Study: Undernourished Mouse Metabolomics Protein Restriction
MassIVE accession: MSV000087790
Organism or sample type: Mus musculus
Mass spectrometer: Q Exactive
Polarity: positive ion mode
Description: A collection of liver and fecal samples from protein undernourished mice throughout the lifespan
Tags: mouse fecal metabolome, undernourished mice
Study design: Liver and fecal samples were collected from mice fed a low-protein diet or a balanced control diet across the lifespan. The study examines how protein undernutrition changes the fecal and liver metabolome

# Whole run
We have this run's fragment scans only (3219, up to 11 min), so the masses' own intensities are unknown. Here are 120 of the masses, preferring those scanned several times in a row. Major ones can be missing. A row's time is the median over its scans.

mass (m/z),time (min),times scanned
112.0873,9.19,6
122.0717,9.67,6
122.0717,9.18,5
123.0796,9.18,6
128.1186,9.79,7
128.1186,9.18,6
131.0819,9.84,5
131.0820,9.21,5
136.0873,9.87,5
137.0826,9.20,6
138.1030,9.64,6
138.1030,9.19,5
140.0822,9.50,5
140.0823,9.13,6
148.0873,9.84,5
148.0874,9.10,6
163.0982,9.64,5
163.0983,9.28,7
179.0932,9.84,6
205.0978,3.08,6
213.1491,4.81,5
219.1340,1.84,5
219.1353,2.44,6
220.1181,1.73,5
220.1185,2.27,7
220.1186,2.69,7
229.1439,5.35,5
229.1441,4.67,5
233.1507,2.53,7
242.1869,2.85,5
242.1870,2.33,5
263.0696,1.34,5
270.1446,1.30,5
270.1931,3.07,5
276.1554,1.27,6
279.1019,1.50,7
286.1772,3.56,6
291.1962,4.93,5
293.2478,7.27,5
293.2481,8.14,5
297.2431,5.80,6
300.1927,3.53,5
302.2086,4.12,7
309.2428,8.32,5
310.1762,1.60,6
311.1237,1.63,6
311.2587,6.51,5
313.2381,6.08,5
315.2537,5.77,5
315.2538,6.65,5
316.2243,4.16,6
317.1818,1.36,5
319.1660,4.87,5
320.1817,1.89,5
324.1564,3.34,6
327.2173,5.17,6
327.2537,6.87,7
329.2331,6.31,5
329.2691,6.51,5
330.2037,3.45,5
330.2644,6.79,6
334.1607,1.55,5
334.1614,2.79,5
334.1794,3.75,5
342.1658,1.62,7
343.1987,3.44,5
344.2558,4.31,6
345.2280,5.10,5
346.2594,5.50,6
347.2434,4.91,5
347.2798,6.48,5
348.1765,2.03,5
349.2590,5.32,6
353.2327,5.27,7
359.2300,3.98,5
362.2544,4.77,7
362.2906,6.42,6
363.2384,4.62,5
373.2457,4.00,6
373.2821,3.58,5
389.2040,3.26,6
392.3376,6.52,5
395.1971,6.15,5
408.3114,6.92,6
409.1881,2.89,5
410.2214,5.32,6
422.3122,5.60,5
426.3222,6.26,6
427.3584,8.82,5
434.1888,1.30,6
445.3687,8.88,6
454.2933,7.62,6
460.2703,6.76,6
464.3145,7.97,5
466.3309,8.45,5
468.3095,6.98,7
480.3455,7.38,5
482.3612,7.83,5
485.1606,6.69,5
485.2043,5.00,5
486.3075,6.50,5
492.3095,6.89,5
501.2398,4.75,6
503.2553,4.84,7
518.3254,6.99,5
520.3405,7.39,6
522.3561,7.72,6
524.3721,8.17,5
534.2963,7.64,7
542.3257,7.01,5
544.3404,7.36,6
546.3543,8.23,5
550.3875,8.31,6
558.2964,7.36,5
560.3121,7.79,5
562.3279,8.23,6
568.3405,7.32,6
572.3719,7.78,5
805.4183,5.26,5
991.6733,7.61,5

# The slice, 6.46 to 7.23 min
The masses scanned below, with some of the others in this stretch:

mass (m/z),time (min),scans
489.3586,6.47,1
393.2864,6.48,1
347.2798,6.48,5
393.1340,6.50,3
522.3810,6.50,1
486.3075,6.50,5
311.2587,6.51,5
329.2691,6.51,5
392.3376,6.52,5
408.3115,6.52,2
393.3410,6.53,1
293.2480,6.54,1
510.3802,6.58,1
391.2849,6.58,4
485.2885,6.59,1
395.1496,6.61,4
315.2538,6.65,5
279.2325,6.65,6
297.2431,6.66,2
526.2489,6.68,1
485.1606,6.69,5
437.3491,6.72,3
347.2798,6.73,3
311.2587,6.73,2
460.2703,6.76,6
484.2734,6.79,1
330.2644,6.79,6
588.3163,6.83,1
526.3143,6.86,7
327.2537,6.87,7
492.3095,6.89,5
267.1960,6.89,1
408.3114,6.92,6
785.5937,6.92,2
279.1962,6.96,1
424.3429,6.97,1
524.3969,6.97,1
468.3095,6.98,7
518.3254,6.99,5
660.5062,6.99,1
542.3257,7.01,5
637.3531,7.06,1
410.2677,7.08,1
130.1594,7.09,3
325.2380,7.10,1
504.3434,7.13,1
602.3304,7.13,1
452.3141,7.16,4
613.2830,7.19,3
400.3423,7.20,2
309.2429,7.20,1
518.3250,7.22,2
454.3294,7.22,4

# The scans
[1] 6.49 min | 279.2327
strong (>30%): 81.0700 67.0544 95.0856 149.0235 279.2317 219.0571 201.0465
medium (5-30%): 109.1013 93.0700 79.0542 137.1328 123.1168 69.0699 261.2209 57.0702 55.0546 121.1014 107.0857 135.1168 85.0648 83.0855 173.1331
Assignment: A weak lead: FA 18:2;O, C18H32O3, [M+H-H2O]+. Confidence 0.55.

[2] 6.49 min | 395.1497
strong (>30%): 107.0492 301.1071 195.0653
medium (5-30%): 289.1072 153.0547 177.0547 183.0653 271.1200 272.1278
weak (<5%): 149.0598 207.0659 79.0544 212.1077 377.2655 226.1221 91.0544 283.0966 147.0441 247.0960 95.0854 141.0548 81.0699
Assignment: Tentatively COc1cc(O)c(Cc2ccccc2O)c(O)c1C(=O)CCc1ccc(O)cc1 (C23H22O6, [M+H]+). Confidence 0.60.
Possible structures for C23H22O6 [M+H]+ (probability):
  COc1cc(O)c(Cc2ccccc2O)c(O)c1C(=O)CCc1ccc(O)cc1 60%
  something else 40%

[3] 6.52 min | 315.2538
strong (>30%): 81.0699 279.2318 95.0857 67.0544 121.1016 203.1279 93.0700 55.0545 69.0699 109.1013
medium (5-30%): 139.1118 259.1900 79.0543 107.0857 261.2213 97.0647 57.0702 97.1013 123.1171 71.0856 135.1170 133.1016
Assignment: A weak lead: FA 18:1;O2, C18H34O4, [M+H]+. Confidence 0.55.

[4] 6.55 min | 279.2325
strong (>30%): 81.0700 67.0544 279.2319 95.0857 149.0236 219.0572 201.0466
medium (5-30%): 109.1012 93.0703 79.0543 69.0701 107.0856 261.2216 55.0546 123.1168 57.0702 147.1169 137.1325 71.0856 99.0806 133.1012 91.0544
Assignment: A weak lead: FA 18:2;O, C18H32O3, [M+H-H2O]+. Confidence 0.54.

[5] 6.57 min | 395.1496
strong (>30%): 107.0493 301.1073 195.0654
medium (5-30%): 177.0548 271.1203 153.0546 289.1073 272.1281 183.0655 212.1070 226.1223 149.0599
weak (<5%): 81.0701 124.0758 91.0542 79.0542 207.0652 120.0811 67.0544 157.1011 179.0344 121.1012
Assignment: Tentatively COc1cc(O)c(Cc2ccccc2O)c(O)c1C(=O)CCc1ccc(O)cc1 (C23H22O6, [M+H]+). Confidence 0.59. Likely class: Diarylheptanoids.
Possible structures for C23H22O6 [M+H]+ (probability):
  COc1cc(O)c(Cc2ccccc2O)c(O)c1C(=O)CCc1ccc(O)cc1 59%
  something else 41%

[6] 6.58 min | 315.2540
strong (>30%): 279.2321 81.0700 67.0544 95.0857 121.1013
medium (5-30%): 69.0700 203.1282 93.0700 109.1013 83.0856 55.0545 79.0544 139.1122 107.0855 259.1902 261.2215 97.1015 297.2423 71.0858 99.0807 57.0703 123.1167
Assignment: A weak lead: FA 18:1;O2, C18H34O4, [M+H]+. Confidence 0.55.

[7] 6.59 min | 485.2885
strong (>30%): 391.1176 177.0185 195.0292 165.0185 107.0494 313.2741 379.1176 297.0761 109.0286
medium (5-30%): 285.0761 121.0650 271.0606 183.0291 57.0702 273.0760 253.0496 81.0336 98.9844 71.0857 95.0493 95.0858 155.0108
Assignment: Composition C22H46O9P+; not identified further. Confidence 0.94.

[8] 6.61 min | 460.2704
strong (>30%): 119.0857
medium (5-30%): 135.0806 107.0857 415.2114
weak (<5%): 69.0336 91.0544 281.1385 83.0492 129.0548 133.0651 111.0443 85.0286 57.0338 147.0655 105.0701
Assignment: Ion formula probably C26H38NO6+. A better scan would help confirm this. Confidence 0.71.

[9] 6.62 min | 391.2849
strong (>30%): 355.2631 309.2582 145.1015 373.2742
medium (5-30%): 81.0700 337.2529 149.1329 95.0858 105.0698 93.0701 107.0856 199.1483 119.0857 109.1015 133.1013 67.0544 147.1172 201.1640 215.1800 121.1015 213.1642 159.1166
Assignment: Likely formula C24H38O4 ([M+H]+, ion C24H39O4+). Confidence 0.93.

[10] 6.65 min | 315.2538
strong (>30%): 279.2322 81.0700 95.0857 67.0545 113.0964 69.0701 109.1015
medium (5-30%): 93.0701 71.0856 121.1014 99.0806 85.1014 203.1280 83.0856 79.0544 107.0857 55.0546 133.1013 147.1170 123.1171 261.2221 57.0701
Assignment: Likely formula C18H34O4 ([M+H]+, ion C18H35O4+). Confidence 0.93.

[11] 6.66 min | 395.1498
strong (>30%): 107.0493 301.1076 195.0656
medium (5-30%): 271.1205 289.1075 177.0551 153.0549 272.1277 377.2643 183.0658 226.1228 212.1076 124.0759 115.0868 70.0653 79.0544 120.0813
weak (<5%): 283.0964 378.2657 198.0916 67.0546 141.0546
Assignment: Tentatively COc1cc(O)c(Cc2ccccc2O)c(O)c1C(=O)CCc1ccc(O)cc1 (C23H22O6, [M+H]+). Confidence 0.59. Likely class: Diarylheptanoids.
Possible structures for C23H22O6 [M+H]+ (probability):
  COc1cc(O)c(Cc2ccccc2O)c(O)c1C(=O)CCc1ccc(O)cc1 59%
  something else 41%

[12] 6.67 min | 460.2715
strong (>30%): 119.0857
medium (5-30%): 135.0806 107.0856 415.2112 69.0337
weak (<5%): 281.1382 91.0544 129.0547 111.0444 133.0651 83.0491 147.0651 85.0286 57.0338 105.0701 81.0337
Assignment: Ion formula probably C26H38NO6+. A better scan would help confirm this. Confidence 0.68.

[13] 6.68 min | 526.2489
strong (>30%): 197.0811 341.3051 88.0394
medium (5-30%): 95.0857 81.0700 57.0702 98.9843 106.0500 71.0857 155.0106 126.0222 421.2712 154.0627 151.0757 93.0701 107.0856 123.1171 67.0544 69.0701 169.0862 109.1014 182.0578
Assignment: Ion formula probably C26H40NO8S+. Confidence 0.59.
Possible structures for C26H39NO8S [M+H]+ (probability):
  COc1c(O)c(C)c(CC=C(C)CCC=C(C)CCC=C(C)C(=O)NCCS(=O)(=O)O)c(O)c1OC (in silico) 20%
  something else 80%

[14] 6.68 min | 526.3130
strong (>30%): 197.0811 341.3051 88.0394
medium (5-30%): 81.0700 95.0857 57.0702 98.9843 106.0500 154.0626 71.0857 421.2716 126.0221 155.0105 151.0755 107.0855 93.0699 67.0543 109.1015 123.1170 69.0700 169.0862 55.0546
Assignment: A weak lead: LPS 18:0, C24H48NO9P, [M+H]+. A better scan would help confirm this. Confidence 0.62.

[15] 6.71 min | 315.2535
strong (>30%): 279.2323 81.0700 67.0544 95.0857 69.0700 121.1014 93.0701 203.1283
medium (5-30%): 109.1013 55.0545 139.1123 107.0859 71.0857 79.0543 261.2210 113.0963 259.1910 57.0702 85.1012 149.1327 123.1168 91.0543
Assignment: A weak lead: FA 18:1;O2, C18H34O4, [M+H]+. Confidence 0.55.

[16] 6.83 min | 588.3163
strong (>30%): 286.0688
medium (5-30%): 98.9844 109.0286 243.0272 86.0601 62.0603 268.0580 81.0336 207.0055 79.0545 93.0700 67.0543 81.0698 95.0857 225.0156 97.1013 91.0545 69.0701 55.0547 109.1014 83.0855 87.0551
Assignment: Ion formula probably C25H51NO12P+. A better scan would help confirm this. Confidence 0.69.

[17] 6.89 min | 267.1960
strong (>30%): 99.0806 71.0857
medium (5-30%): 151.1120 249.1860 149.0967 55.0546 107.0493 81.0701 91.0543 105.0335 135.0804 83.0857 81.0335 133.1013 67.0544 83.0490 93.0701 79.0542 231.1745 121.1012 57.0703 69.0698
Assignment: A weak lead: FA 16:3;O, C16H26O3, [M+H]+. Confidence 0.58.

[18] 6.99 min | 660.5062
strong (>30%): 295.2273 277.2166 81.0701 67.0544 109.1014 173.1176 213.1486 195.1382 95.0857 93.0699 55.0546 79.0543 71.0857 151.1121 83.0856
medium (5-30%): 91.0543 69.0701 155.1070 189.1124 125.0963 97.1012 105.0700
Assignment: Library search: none. Candidate ion formulas, none certain: C36H70NO9+, score 0.76. By mass alone: 173.1176 C9H17O3+, 109.1014 C8H13+, 95.0857 C7H11+, 81.0701 C6H9+, 67.0544 C5H7+.

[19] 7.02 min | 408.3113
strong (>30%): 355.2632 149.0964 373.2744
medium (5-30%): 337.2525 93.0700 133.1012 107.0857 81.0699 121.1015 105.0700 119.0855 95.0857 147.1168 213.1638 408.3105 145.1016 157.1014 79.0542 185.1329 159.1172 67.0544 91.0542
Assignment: Likely formula C24H38O4 ([M+NH4]+, ion C24H42NO4+). Confidence 0.94.
Possible structures for C24H38O4 [M+NH4]+ (probability):
  12alpha-hydroxy-3-oxo-5beta-cholan-24-oate, CC(CCC(=O)O)C1CCC2C3CCC4CC(=O)CCC4(C)C3CC(O)C12C 21%
  7alpha-hydroxy-3-oxo-5beta-cholan-24-oate, CC(CCC(=O)O)C1CCC2C3C(O)CC4CC(=O)CCC4(C)C3CCC12C 20%
  6beta-Hydroxy-3-oxo-5beta-cholan-24-oic Acid, CC(CCC(=O)O)C1CCC2C3CC(O)C4CC(=O)CCC4(C)C3CCC12C 5%
  something else 54%

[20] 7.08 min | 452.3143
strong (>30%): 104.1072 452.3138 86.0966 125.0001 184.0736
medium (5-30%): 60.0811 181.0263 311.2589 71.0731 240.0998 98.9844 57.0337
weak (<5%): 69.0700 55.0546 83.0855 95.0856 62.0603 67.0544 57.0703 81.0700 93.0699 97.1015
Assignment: Likely formula C22H46NO6P ([M+H]+, ion C22H47NO6P+). Confidence 0.98. Likely class: Glycerophospholipids.

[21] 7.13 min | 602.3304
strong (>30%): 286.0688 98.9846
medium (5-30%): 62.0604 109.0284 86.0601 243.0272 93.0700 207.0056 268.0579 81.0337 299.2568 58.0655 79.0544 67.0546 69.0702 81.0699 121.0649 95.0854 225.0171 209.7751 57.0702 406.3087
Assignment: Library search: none. Candidate ion formulas, none certain: C26H53NO12P+, score 0.24. By mass alone: 109.0284 C6H5O2+, 93.0700 C7H9+, 86.0601 C4H8NO+, 81.0337 C5H5O+, 62.0604 C2H8NO+.

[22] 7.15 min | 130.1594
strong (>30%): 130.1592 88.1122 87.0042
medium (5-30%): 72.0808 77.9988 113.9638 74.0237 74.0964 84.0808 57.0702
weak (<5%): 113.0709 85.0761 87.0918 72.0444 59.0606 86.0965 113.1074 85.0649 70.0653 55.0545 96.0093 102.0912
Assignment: Composition C8H20N+; not identified further.

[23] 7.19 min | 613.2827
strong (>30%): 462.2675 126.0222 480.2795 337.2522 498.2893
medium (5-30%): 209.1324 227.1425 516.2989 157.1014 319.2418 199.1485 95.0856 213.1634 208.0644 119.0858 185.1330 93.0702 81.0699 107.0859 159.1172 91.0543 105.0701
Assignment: Composition C26H49N2O10S2+; not identified further. Confidence 0.97.

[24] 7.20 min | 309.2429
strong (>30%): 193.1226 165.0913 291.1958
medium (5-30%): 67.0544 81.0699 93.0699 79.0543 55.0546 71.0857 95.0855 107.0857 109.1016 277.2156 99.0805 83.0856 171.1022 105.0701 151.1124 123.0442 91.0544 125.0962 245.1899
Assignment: A weak lead: FA 19:3;O, C19H32O3, [M+H]+. Confidence 0.55.

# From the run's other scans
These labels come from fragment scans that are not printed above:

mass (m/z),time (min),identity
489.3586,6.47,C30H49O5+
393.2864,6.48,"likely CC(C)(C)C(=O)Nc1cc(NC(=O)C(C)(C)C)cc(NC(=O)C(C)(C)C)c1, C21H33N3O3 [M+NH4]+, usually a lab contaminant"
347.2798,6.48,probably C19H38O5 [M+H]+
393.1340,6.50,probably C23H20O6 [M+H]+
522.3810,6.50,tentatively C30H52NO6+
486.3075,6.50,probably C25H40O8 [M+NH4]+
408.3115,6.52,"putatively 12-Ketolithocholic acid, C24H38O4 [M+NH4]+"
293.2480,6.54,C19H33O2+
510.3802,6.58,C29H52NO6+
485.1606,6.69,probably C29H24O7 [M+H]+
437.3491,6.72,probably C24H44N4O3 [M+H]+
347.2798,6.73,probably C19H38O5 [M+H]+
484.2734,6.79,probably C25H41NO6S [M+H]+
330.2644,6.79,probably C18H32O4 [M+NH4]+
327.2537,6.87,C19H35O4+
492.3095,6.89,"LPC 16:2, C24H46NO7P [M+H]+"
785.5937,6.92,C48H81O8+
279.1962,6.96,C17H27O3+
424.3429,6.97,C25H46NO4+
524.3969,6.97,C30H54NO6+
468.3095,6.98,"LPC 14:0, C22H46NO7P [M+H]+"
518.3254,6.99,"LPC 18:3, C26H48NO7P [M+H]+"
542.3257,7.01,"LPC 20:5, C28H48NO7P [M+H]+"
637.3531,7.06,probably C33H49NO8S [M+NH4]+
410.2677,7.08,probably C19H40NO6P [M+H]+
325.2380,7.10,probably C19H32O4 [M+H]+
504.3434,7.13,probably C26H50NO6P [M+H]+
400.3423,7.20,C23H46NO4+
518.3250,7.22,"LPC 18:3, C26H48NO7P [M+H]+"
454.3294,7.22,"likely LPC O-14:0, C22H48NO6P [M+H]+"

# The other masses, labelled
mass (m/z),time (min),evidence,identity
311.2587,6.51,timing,probably [M+H-2H2O]+ of the molecule that gives 347.2798 (C19H38O5)
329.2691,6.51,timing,probably [M+H-H2O]+ of the molecule that gives 347.2798 (C19H38O5)
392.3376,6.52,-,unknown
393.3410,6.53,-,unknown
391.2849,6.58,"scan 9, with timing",probably [M+H]+ of the molecule that gives 408.3115 (putatively 12-Ketolithocholic acid)
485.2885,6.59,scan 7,C22H46O9P+
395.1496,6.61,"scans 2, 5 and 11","tentatively COc1cc(O)c(Cc2ccccc2O)c(O)c1C(=O)CCc1ccc(O)cc1, C23H22O6 [M+H]+"
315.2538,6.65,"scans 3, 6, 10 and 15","tentatively FA 18:1;O2, C18H34O4 [M+H]+"
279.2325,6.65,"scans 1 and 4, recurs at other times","tentatively FA 18:2;O, C18H32O3 [M+H-H2O]+ (perhaps background, or a peak's tail)"
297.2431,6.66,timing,probably [M+H-H2O]+ of the molecule that gives 315.2538 (tentatively FA 18:1;O2)
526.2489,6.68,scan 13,tentatively C26H40NO8S+
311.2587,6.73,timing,probably [M+H-2H2O]+ of the molecule that gives 347.2798 (C19H38O5)
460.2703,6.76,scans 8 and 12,tentatively C26H38NO6+
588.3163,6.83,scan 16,tentatively C25H51NO12P+
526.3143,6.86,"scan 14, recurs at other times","tentatively LPS 18:0, C24H48NO9P [M+H]+ (perhaps background, or a peak's tail)"
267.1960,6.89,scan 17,"tentatively FA 16:3;O, C16H26O3 [M+H]+"
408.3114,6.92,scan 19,probably C24H38O4 [M+NH4]+
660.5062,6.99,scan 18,unknown
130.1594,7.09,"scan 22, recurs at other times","probably C8H20N+ (perhaps background, or a peak's tail)"
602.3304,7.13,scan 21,unknown
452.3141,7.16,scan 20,probably C22H46NO6P [M+H]+
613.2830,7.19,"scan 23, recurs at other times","C26H49N2O10S2+ (perhaps background, or a peak's tail)"
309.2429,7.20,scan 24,"tentatively FA 19:3;O, C19H32O3 [M+H]+"

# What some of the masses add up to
- At 6.48 min, 3 masses probably come from one molecule, C19H38O5: 347.2798 [M+H]+, 329.2691 [M+H-H2O]+ and 311.2587 [M+H-2H2O]+.
- At 6.52 min, 2 masses probably come from one molecule, putatively 12-Ketolithocholic acid (C24H38O4): 408.3115 [M+NH4]+ and 391.2849 [M+H]+.
- At 6.65 min, 2 masses probably come from one molecule, tentatively FA 18:1;O2 (C18H34O4): 315.2538 [M+H]+ and 297.2431 [M+H-H2O]+.
- At 6.73 min, 2 masses probably come from one molecule, C19H38O5: 347.2798 [M+H]+ and 311.2587 [M+H-2H2O]+.